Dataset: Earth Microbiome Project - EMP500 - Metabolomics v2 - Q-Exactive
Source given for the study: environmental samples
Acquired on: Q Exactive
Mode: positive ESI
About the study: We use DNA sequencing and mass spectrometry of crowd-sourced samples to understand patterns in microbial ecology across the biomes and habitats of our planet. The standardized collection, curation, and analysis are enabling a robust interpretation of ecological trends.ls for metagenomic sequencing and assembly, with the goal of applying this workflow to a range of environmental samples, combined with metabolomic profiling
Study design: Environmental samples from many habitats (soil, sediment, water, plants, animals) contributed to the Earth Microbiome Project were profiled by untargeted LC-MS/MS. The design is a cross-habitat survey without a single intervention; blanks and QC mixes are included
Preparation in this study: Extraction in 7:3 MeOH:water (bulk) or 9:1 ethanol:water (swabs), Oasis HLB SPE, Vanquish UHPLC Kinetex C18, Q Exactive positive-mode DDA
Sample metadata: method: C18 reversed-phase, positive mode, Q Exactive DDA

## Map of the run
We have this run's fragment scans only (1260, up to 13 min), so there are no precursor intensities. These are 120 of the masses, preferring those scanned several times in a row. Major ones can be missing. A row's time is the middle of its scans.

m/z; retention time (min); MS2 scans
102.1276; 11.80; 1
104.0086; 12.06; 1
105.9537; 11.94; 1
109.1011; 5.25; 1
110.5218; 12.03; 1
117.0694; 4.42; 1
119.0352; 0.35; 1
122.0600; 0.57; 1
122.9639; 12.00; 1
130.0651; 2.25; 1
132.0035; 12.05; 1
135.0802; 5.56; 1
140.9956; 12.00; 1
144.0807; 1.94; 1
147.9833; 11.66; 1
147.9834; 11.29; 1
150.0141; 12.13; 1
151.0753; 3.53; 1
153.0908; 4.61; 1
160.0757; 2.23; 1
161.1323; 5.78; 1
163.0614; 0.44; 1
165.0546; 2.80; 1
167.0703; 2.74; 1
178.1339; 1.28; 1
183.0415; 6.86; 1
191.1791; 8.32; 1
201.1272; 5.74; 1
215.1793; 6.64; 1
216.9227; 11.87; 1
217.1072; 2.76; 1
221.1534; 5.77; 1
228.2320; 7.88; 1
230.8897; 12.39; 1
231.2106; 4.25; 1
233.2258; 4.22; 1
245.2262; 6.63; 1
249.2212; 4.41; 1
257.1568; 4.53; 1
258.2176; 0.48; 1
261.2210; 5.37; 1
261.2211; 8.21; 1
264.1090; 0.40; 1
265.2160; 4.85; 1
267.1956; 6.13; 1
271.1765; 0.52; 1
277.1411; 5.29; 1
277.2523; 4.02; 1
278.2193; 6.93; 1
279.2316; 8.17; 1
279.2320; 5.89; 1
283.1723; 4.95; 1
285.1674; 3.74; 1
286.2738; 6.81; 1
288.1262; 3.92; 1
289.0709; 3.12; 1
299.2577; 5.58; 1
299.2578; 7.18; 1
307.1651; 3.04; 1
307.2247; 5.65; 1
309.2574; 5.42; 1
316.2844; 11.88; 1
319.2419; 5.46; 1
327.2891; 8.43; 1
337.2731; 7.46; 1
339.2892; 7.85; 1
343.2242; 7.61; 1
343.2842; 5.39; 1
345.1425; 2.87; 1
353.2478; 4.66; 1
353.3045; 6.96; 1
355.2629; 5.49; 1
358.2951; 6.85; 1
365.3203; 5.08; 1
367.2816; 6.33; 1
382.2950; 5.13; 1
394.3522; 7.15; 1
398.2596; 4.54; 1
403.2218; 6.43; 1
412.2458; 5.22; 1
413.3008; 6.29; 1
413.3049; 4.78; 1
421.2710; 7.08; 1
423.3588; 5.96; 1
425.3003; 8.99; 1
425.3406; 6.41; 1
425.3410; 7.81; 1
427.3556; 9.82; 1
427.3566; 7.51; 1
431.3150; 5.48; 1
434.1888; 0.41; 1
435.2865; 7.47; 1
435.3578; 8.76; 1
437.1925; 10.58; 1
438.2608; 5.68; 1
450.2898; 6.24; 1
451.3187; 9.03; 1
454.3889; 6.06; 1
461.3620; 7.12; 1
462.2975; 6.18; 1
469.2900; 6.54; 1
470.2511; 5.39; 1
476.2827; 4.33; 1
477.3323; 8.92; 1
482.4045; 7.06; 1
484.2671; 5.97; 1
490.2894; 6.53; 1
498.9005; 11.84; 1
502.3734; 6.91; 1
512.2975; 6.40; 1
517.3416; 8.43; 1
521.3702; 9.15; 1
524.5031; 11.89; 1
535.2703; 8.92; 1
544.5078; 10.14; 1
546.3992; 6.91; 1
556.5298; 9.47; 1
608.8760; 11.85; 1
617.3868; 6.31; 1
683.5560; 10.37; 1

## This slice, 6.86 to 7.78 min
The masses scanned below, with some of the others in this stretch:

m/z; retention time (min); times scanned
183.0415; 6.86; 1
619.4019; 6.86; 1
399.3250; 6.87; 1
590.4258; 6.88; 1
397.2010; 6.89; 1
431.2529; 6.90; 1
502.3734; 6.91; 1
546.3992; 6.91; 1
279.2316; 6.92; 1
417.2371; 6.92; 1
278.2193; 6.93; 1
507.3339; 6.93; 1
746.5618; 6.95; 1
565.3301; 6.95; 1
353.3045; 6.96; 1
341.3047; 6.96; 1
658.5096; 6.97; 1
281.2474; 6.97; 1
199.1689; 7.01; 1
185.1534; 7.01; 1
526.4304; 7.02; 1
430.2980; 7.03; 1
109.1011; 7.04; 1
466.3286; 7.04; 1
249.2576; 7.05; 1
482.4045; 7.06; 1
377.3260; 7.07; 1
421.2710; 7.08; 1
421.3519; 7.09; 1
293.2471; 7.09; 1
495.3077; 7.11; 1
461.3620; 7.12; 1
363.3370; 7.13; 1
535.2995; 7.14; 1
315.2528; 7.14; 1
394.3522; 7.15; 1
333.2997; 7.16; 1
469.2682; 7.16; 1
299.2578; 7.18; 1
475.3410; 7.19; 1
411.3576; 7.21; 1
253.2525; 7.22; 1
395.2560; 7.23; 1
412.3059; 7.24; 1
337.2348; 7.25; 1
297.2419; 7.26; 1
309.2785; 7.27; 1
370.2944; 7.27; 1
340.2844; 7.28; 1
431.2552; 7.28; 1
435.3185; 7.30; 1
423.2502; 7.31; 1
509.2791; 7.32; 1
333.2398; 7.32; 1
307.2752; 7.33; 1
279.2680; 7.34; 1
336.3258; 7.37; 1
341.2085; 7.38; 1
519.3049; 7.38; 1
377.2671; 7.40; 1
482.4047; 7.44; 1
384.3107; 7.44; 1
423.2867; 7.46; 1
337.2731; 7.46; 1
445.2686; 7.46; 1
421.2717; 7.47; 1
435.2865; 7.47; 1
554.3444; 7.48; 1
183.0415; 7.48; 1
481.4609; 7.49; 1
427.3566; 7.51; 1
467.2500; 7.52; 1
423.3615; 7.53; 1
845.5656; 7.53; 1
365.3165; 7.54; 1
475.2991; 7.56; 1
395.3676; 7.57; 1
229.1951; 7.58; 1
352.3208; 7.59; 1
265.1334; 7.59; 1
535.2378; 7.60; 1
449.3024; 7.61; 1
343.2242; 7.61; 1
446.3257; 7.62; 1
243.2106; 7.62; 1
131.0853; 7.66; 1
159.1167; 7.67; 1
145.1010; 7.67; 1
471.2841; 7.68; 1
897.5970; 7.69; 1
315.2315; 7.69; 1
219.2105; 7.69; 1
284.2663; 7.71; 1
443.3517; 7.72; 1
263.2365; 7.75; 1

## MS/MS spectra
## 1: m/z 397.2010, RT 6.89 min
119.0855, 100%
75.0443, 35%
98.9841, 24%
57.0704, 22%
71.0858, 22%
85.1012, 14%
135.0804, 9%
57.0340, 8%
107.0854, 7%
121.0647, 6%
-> Tentative composition C24H29O5+. This scan alone may not settle the call.
Assigned peaks: 57.0340: C3H5O+; 57.0704: C4H9+; 71.0858: C5H11+; 75.0443: C3H7O2+; 85.1012: C6H13+; 107.0854: C8H11+; 119.0855: C9H11+; 121.0647: C8H9O+; 135.0804: C9H11O+

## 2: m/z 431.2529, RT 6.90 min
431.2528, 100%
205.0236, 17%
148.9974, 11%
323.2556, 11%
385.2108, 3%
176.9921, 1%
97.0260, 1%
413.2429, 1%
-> C20H41NaO6P+; most likely C20H41O6P as [M+Na]+. No structure assigned.
Assigned peaks: 97.0260: C3H6NaO2+; 148.9974: C2H7NaO4P+; 176.9921: C3H7NaO5P+; 205.0236: C5H11NaO5P+; 323.2556: C18H36NaO3+; 385.2108: C18H35NaO5P+ loss of C2H6O; 431.2528: C20H41NaO6P+ precursor

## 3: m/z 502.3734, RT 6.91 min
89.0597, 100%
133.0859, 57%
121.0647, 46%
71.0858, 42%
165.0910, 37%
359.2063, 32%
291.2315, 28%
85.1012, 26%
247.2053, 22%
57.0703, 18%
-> The ion is C27H52NO7+. Class: Benzene and substituted derivatives.
Assigned peaks: 57.0703: C4H9+; 71.0858: C5H11+; 85.1012: C6H13+; 121.0647: C8H9O+; 165.0910: C10H13O2+; 247.2053: C17H27O+; 359.2063: C18H31O7+

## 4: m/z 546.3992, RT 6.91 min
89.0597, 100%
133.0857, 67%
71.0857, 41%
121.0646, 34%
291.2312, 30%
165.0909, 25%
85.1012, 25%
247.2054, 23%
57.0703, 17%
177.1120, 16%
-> The ion is C29H56NO8+. Class: Phenol ethers.
Assigned peaks: 57.0703: C4H9+; 71.0857: C5H11+; 85.1012: C6H13+; 121.0646: C8H9O+; 165.0909: C10H13O2+; 247.2054: C17H27O+; 291.2312: C19H31O2+

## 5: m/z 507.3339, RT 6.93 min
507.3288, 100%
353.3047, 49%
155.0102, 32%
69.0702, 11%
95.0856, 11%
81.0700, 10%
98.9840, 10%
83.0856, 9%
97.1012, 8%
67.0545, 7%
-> Small ions: 97.1012 C7H13+, 95.0856 C7H11+, 83.0856 C6H11+, 81.0700 C6H9+, 69.0702 C5H9+, 67.0545 C5H7+. Formula: undetermined. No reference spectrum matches.

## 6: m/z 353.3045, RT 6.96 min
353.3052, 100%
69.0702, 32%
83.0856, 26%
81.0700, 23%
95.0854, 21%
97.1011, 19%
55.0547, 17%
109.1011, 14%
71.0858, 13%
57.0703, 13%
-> The ion is C22H41O3+. Class: Glycerolipids.
Assigned peaks: 55.0547: C4H7+; 57.0703: C4H9+; 69.0702: C5H9+; 71.0858: C5H11+; 81.0700: C6H9+; 83.0856: C6H11+; 95.0854: C7H11+; 97.1011: C7H13+; 109.1011: C8H13+; 353.3052: C22H41O3+ precursor

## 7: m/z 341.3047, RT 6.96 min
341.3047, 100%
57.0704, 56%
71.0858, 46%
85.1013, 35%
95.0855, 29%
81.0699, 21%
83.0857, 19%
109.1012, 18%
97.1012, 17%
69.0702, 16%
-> Lipid MG 18:0 (C21H42O4, [M+H-H2O]+); chains and positions are not fixed.
Assigned peaks: 57.0704: C4H9+; 69.0702: C5H9+; 71.0858: C5H11+; 81.0699: C6H9+; 83.0857: C6H11+; 85.1013: C6H13+; 95.0855: C7H11+; 97.1012: C7H13+; 109.1012: C8H13+; 341.3047: C21H41O3+ precursor

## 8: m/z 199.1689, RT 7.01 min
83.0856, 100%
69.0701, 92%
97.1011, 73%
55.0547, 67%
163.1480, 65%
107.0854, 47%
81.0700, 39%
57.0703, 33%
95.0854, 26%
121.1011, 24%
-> The ion is C12H23O2+.
Assigned peaks: 55.0547: C4H7+; 57.0703: C4H9+; 69.0701: C5H9+; 81.0700: C6H9+; 83.0856: C6H11+; 95.0854: C7H11+; 97.1011: C7H13+; 107.0854: C8H11+; 121.1011: C9H13+; 163.1480: C12H19+ loss of 2 H2O

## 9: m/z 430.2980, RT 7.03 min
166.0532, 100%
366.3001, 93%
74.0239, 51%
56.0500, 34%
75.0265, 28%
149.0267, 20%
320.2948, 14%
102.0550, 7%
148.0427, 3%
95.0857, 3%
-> C23H44NO4S+; most likely C23H43NO4S as [M+H]+. No structure assigned. Class: Carboxylic acids and derivatives.
Assigned peaks: 56.0500: C3H6N+; 74.0239: C2H4NO2+; 75.0265: C3H7S+; 102.0550: C4H8NO2+; 149.0267: C5H9O3S+; 166.0532: C5H12NO3S+; 320.2948: C21H38NO+; 366.3001: C22H40NO3+ loss of CH4OS

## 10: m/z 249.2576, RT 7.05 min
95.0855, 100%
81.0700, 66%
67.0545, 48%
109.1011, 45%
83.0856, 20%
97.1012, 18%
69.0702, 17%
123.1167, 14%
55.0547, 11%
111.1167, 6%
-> The ion is C18H33+.
Assigned peaks: 55.0547: C4H7+; 67.0545: C5H7+; 69.0702: C5H9+; 81.0700: C6H9+; 83.0856: C6H11+; 95.0855: C7H11+; 97.1012: C7H13+; 109.1011: C8H13+; 111.1167: C8H15+; 123.1167: C9H15+

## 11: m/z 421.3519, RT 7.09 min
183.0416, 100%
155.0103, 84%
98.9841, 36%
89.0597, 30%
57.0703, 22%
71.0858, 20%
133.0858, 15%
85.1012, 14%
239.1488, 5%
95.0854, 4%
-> Tentative composition C23H49O6+. Some main peaks are unassigned, so the spectrum may be mixed.

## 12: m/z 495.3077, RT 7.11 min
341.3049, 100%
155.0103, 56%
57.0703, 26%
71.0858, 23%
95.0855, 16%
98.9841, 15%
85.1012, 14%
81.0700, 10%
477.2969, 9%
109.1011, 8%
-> The ion is C24H48O8P+. Class: Glycerophospholipids.
Assigned peaks: 57.0703: C4H9+; 71.0858: C5H11+; 81.0700: C6H9+; 85.1012: C6H13+; 95.0855: C7H11+; 98.9841: H4O4P+; 109.1011: C8H13+; 155.0103: C3H8O5P+; 341.3049: C21H41O3+; 477.2969: C24H46O7P+ loss of H2O

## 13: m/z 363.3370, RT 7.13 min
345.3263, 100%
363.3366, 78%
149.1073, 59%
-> C23H43N2O+; most likely C23H42N2O as [M+H]+. No structure assigned.
Assigned peaks: 149.1073: C9H13N2+; 345.3263: C23H41N2+ loss of H2O; 363.3366: C23H43N2O+ precursor

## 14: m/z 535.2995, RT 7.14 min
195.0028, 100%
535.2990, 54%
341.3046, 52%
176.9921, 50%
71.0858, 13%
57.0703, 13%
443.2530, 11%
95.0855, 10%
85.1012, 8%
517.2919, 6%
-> Lipid LPG 18:0 (C24H49O9P, [M+Na]+); chains and positions are not fixed.
Assigned peaks: 57.0703: C4H9+; 71.0858: C5H11+; 85.1012: C6H13+; 95.0855: C7H11+; 176.9921: C3H7NaO5P+; 195.0028: C3H9NaO6P+; 341.3046: C21H41O3+; 443.2530: C21H41NaO6P+ loss of C3H8O3; 535.2990: C24H49NaO9P+ precursor

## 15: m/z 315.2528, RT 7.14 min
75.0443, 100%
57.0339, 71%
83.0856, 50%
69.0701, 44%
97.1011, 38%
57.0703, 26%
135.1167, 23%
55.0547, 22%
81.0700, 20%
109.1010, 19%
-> Level 3: related to MG 18:1, with -C3H6 (-42.0470 Da). Likely C18H34O4, observed as [M+H]+. The link is tentative.
Assigned peaks: 55.0547: C4H7+; 57.0339: C3H5O+; 57.0703: C4H9+; 69.0701: C5H9+; 81.0700: C6H9+; 83.0856: C6H11+; 97.1011: C7H13+; 109.1010: C8H13+; 135.1167: C10H15+

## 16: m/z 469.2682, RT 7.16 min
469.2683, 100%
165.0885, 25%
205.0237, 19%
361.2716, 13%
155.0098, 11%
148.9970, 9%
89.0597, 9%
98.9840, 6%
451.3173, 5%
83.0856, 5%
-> Small ions: 89.0597 C4H9O2+, 83.0856 C6H11+. Commonly read as 89.0597 (polyethylene glycol unit), though other structures fit. Formula candidates: C23H43NaO6P+ 0.11. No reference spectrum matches.

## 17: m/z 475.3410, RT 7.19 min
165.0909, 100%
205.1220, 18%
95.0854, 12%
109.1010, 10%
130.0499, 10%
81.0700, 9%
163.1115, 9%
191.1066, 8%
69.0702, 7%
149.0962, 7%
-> The ion is C29H47O5+. Class: Prenol lipids.
Assigned peaks: 69.0702: C5H9+; 81.0700: C6H9+; 95.0854: C7H11+; 109.1010: C8H13+; 149.0962: C10H13O+; 163.1115: C11H15O+; 165.0909: C10H13O2+; 191.1066: C12H15O2+; 205.1220: C13H17O2+

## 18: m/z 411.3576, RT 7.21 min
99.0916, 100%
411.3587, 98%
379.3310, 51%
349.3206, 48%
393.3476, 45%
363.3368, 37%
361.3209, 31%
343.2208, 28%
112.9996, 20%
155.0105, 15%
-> Tentative composition C24H47N2O3+.
Assigned peaks: 99.0916: C5H11N2+; 349.3206: C22H41N2O+ loss of C2H6O2; 361.3209: C23H41N2O+; 363.3368: C23H43N2O+ loss of CH4O2; 379.3310: C23H43N2O2+ loss of CH4O; 393.3476: C24H45N2O2+ loss of H2O; 411.3587: C24H47N2O3+ precursor

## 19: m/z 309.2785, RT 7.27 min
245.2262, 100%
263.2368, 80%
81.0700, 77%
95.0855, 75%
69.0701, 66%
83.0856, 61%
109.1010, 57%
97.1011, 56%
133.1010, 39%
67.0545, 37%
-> FA 18:2 ethyl ester, C20H36O2, [M+H]+ (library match). Compound class: fatty acid ester.
Assigned peaks: 81.0700: C6H9+; 83.0856: C6H11+; 95.0855: C7H11+; 97.1011: C7H13+; 109.1010: C8H13+; 133.1010: C10H13+; 245.2262: C18H29+; 263.2368: C18H31O+ loss of C2H6O

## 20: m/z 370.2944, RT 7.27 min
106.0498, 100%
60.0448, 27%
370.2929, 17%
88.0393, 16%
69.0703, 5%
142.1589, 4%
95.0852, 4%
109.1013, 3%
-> The ion is C21H40NO4+. Class: Carboxylic acids and derivatives.
Assigned peaks: 60.0448: C2H6NO+; 69.0703: C5H9+; 88.0393: C3H6NO2+; 106.0498: C3H8NO3+; 370.2929: C21H40NO4+ precursor

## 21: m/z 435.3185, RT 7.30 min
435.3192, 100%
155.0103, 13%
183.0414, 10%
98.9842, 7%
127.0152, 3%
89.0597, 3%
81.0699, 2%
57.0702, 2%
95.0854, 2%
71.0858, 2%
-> Tentative composition C23H44N2NaO4+. Another ion of the same compound would help confirm this.
Assigned peaks: 57.0702: C4H9+; 71.0858: C5H11+; 81.0699: C6H9+; 95.0854: C7H11+; 435.3192: C23H44N2NaO4+ precursor

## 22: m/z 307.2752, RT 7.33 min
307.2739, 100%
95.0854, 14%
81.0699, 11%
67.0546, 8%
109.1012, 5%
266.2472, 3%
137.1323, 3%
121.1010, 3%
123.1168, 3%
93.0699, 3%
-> Small ions: 137.1323 C10H17+, 123.1168 C9H15+, 121.1010 C9H13+, 109.1012 C8H13+, 95.0854 C7H11+, 93.0699 C7H9+, 81.0699 C6H9+, 67.0546 C5H7+. Formula candidates: C19H35N2O+ 0.21. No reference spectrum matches.

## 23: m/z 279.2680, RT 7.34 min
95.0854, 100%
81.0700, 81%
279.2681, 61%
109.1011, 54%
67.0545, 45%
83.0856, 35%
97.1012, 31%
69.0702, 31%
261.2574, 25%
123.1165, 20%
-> The ion is C19H35O+.
Assigned peaks: 67.0545: C5H7+; 69.0702: C5H9+; 81.0700: C6H9+; 83.0856: C6H11+; 95.0854: C7H11+; 97.1012: C7H13+; 109.1011: C8H13+; 123.1165: C9H15+; 261.2574: C19H33+ loss of H2O; 279.2681: C19H35O+ precursor

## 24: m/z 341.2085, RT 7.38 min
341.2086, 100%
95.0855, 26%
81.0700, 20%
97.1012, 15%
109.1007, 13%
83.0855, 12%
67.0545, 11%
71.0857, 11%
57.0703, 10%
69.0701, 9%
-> Tentative composition C20H30NaO3+. Another ion of the same compound would help confirm this.
Assigned peaks: 57.0703: C4H9+; 67.0545: C5H7+; 69.0701: C5H9+; 71.0857: C5H11+; 81.0700: C6H9+; 83.0855: C6H11+; 95.0855: C7H11+; 97.1012: C7H13+; 109.1007: C8H13+; 341.2086: C20H30NaO3+ precursor

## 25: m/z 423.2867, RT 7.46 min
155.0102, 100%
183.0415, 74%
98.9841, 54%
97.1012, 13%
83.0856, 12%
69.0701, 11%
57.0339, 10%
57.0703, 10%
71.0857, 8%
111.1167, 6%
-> Probably LPA O-18:1, C21H43O6P, as [M+H]+.
Assigned peaks: 57.0339: C3H5O+; 57.0703: C4H9+; 69.0701: C5H9+; 71.0857: C5H11+; 83.0856: C6H11+; 97.1012: C7H13+; 98.9841: H4O4P+; 111.1167: C8H15+; 155.0102: C3H8O5P+; 183.0415: C5H12O5P+

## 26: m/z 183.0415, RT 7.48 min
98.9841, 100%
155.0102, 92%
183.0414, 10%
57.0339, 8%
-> C5H12O5P+; most likely C5H11O5P as [M+H]+. No structure assigned. Class: Organic phosphoric acids and derivatives.
Chance of each structure for C5H11O5P [M+H]+: ethyl oxiran-2-ylmethyl hydrogen phosphate, CCOP(=O)(O)OCC1CO1 (0.30); CCOP1(=O)OCC(CO)O1 (in silico) (0.10); CCOP1(=O)OCC(O)CO1 (in silico) (0.03); other (0.57)
Assigned peaks: 57.0339: C3H5O+; 98.9841: H4O4P+ loss of C5H8O; 155.0102: C3H8O5P+ loss of C2H4; 183.0414: C5H12O5P+ precursor

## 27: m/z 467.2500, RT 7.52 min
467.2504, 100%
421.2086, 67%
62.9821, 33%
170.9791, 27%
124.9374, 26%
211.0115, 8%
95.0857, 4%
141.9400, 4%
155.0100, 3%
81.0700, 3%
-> Comes out with scan 25, and together they fit one molecule, C21H43O6P, as [M+H]+ there and [M+2Na-H]+ here. From this scan alone: Neutral losses: C2H6O to 421.2086. Small ions: 95.0857 C7H11+. Formula: undetermined. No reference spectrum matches.

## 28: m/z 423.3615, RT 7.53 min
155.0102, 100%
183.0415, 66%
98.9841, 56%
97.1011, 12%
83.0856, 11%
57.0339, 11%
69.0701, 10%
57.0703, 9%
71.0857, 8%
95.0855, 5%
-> The ion is C30H47O+. Another ion of the same compound would help confirm this. Some main peaks are unassigned, so the spectrum may be mixed.

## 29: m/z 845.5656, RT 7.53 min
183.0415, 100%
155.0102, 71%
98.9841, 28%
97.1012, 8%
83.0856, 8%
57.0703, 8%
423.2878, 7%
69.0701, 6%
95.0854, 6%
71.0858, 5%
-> Elutes with scan 25, and together they fit one molecule, C21H43O6P, as [M+H]+ there and [2M+H]+ here. Tentatively the lipid LPA O-18:1 (C21H43O6P, [2M+H]+). Another ion of the same compound would help confirm this.
Assigned peaks: 57.0703: C4H9+; 69.0701: C5H9+; 71.0858: C5H11+; 83.0856: C6H11+; 95.0854: C7H11+; 97.1012: C7H13+; 98.9841: H4O4P+; 155.0102: C3H8O5P+; 183.0415: C5H12O5P+

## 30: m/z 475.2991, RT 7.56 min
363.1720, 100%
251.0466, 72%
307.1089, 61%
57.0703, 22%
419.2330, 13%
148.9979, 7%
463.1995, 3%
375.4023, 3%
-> Tentatively bis(2,4-ditert-butylphenyl) hydrogen phosphate, CC(C)(C)c1ccc(OP(=O)(O)Oc2ccc(C(C)(C)C)cc2C(C)(C)C)c(C(C)(C)C)c1 (C28H43O4P, [M+H]+). Class: Organic phosphoric acids and derivatives.
Chance of each structure for C28H43O4P [M+H]+: bis(2,4-ditert-butylphenyl) hydrogen phosphate, CC(C)(C)c1ccc(OP(=O)(O)Oc2ccc(C(C)(C)C)cc2C(C)(C)C)c(C(C)(C)C)c1 (0.58); other (0.42)
Assigned peaks: 57.0703: C4H9+; 251.0466: C12H12O4P+; 307.1089: C16H20O4P+; 363.1720: C20H28O4P+; 419.2330: C24H36O4P+ loss of C4H8

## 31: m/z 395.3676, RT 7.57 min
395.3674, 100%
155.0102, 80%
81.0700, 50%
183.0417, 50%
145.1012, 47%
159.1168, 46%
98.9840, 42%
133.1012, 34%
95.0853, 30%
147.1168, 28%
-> The ion is C29H47+. Class: Steroids and steroid derivatives. This scan alone may not settle the call.
Assigned peaks: 81.0700: C6H9+; 95.0853: C7H11+; 133.1012: C10H13+; 145.1012: C11H13+; 147.1168: C11H15+; 159.1168: C12H15+; 395.3674: C29H47+ precursor

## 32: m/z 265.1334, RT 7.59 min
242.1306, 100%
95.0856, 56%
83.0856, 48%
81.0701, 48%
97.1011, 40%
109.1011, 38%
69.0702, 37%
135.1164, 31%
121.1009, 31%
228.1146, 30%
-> Tentative composition C17H17N2O+. Another ion of the same compound would help confirm this.
Assigned peaks: 69.0702: C5H9+; 81.0701: C6H9+; 83.0856: C6H11+; 95.0856: C7H11+; 121.1009: C9H13+

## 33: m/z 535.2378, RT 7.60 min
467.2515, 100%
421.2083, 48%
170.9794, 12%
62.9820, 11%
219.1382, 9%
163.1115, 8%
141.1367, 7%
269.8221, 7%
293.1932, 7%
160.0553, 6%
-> Small ions: 163.1115 C11H15O+. Formula: undetermined. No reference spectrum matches.

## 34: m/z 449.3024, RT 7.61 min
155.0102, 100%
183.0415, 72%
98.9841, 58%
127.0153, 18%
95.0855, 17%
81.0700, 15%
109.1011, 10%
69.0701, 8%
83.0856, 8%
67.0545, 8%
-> Tentatively the lipid LPA O-20:2 (C23H45O6P, [M+H]+).
Assigned peaks: 67.0545: C5H7+; 69.0701: C5H9+; 81.0700: C6H9+; 83.0856: C6H11+; 95.0855: C7H11+; 98.9841: H4O4P+; 109.1011: C8H13+; 127.0153: C2H8O4P+; 155.0102: C3H8O5P+; 183.0415: C5H12O5P+

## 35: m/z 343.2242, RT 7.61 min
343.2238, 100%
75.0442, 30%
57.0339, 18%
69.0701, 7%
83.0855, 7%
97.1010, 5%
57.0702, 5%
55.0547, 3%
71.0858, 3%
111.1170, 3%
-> Small ions: 111.1170 C8H15+, 97.1010 C7H13+, 83.0855 C6H11+, 75.0442 C3H7O2+, 71.0858 C5H11+, 69.0701 C5H9+, 57.0702 C4H9+, 57.0339 C3H5O+, 55.0547 C4H7+. Formula candidates: C20H32NaO3+ 0.26. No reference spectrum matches.

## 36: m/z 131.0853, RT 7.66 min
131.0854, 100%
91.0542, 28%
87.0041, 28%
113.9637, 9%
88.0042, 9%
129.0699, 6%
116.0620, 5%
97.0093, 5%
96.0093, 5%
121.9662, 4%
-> The ion is C10H11+.

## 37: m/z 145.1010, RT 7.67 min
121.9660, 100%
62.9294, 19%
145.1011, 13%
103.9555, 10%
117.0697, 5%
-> The ion is C11H13+. This scan alone may not settle the call. Some main peaks are unassigned, so the spectrum may be mixed.

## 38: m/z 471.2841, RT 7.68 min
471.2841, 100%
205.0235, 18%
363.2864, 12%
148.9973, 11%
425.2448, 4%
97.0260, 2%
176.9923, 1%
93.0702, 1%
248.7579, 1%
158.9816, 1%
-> Elutes with scan 34, and together they fit one molecule, C23H45O6P, as [M+H]+ there and [M+Na]+ here. That would make the ion C23H45NaO6P+.
Chance of each structure for C23H45O6P [M+Na]+: CCCCCCCCC=CCCCCCCCC1OCC(COP(=O)(OC)OC)O1 (0.06); CCCCCCCCC=CCCCCCCCC1OCC(COP(=O)(O)OCC)O1 (in silico) (0.04); other (0.90)
Assigned peaks: 97.0260: C3H6NaO2+; 148.9973: C2H7NaO4P+; 205.0235: C5H11NaO5P+; 363.2864: C21H40NaO3+; 471.2841: C23H45NaO6P+ precursor

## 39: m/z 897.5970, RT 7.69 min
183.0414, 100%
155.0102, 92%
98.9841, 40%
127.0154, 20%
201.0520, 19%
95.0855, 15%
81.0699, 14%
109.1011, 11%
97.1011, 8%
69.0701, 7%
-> Elutes with scan 34, and together they fit one molecule, C23H45O6P, as [M+H]+ there and [2M+H]+ here. That would make the ion C46H91O12P2+.
Assigned peaks: 69.0701: C5H9+; 81.0699: C6H9+; 95.0855: C7H11+; 97.1011: C7H13+; 98.9841: H4O4P+; 109.1011: C8H13+; 127.0154: C2H8O4P+; 155.0102: C3H8O5P+; 183.0414: C5H12O5P+; 201.0520: C5H14O6P+

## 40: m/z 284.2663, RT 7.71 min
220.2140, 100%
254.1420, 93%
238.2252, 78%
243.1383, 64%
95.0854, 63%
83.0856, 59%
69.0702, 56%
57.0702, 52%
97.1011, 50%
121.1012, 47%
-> The ion is C18H35O2+. What was isolated is the M+1 isotope of that ion.

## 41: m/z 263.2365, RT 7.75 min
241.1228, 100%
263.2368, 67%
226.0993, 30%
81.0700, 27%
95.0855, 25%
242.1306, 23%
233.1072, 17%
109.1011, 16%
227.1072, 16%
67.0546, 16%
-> The ion is C18H31O+. Some main peaks are unassigned, so the spectrum may be mixed.

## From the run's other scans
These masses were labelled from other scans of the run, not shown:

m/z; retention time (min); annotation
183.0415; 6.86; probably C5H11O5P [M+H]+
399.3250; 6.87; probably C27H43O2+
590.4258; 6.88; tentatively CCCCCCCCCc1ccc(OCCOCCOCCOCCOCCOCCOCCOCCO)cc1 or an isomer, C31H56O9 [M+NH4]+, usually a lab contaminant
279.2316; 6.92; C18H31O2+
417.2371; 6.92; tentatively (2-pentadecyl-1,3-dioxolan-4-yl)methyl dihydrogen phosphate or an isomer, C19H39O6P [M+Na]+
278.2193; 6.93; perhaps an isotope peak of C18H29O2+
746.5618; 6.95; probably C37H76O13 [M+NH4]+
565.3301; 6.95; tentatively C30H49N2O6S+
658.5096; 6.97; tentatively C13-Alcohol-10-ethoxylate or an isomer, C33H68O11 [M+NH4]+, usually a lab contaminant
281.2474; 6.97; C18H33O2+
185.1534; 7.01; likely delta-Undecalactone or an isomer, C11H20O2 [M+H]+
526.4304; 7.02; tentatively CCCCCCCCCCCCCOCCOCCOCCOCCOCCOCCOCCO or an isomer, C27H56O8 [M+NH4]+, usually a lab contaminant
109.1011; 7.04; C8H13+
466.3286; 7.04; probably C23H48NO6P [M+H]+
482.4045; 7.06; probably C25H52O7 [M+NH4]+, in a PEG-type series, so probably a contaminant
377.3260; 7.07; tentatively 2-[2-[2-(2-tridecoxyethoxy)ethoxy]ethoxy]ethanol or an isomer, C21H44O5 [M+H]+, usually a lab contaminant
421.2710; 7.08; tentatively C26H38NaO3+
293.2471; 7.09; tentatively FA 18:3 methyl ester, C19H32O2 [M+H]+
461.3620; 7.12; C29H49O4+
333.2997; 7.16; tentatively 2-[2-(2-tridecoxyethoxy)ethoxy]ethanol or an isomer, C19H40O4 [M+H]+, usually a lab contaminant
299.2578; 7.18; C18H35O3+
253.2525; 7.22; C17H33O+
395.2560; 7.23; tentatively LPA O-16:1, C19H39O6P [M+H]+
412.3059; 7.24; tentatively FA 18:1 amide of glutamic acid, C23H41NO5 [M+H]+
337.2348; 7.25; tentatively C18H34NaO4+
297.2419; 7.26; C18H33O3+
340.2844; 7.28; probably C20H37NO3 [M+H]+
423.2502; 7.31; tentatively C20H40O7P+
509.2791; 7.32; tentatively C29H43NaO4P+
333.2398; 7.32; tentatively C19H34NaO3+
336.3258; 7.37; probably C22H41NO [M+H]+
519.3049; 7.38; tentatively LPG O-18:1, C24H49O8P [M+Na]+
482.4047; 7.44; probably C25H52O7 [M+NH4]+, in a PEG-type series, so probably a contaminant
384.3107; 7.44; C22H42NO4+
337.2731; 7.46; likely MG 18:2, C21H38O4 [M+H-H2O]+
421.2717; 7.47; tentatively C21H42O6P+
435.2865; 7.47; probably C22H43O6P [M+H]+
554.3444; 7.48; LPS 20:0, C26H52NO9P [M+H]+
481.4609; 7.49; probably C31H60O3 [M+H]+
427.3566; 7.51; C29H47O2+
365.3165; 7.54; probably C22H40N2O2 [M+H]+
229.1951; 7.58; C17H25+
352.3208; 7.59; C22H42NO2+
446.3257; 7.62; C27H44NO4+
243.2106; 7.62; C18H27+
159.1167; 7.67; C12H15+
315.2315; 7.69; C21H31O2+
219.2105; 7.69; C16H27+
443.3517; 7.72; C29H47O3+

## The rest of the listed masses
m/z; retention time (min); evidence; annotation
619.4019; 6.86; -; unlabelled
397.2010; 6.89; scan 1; tentatively C24H29O5+
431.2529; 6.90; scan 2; probably C20H41O6P [M+Na]+
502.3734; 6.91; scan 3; C27H52NO7+, in a PEG-type series, so probably a contaminant
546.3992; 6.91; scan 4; C29H56NO8+, in a PEG-type series, so probably a contaminant
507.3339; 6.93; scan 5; unlabelled
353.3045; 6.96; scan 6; C22H41O3+
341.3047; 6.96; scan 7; MG 18:0, C21H42O4 [M+H-H2O]+
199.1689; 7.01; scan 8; C12H23O2+
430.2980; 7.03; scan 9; probably C23H43NO4S [M+H]+
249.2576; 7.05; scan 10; C18H33+
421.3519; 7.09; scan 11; tentatively C23H49O6+ (the spectrum may be mixed)
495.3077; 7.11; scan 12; C24H48O8P+
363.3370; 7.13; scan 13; probably C23H42N2O [M+H]+
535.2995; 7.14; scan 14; LPG 18:0, C24H49O9P [M+Na]+
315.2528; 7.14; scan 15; probably C18H34O4 [M+H]+
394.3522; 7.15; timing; probably [M+NH4]+ of the molecule that gives 377.3260 (C21H44O5), usually a lab contaminant
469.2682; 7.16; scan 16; unlabelled
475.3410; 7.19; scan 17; C29H47O5+
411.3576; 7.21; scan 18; tentatively C24H47N2O3+
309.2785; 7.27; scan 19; putatively FA 18:2 ethyl ester, C20H36O2 [M+H]+
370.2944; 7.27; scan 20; C21H40NO4+
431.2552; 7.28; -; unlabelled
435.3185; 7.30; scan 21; tentatively C23H44N2NaO4+
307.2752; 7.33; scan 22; unlabelled
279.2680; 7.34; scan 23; C19H35O+
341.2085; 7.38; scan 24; tentatively C20H30NaO3+
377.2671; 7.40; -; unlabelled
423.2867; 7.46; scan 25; likely LPA O-18:1, C21H43O6P [M+H]+
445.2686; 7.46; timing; probably [M+Na]+ of the molecule that gives 423.2867 (likely LPA O-18:1)
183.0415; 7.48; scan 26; probably C5H11O5P [M+H]+
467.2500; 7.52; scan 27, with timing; probably [M+2Na-H]+ of the molecule that gives 423.2867 (likely LPA O-18:1)
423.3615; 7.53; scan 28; probably C30H47O+ (the spectrum may be mixed)
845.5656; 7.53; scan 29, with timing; probably [2M+H]+ of the molecule that gives 423.2867 (likely LPA O-18:1)
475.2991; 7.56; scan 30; tentatively bis(2,4-ditert-butylphenyl) hydrogen phosphate, C28H43O4P [M+H]+, usually a lab contaminant
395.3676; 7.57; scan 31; probably C29H47+
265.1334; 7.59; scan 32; tentatively C17H17N2O+
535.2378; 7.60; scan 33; unlabelled
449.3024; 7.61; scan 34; tentatively LPA O-20:2, C23H45O6P [M+H]+
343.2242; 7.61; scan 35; unlabelled
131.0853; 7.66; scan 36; probably C10H11+
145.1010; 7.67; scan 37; probably C11H13+ (the spectrum may be mixed)
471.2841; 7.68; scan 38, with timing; probably [M+Na]+ of the molecule that gives 449.3024 (tentatively LPA O-20:2)
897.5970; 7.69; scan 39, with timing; probably [2M+H]+ of the molecule that gives 449.3024 (tentatively LPA O-20:2)
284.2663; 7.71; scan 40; perhaps an isotope peak of C18H35O2+
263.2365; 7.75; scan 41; probably C18H31O+ (the spectrum may be mixed)

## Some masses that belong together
- At 7.07 min, 2 masses probably come from one molecule, tentatively 2-[2-[2-(2-tridecoxyethoxy)ethoxy]ethoxy]ethanol or an isomer (C21H44O5), usually a lab contaminant: 377.3260 [M+H]+ and 394.3522 [M+NH4]+.
- At 7.46 min, 4 masses probably come from one molecule, likely LPA O-18:1 (C21H43O6P): 423.2867 [M+H]+, 445.2686 [M+Na]+, 467.2500 [M+2Na-H]+ and 845.5656 [2M+H]+.
- At 7.61 min, 3 masses probably come from one molecule, tentatively LPA O-20:2 (C23H45O6P): 449.3024 [M+H]+, 471.2841 [M+Na]+ and 897.5970 [2M+H]+.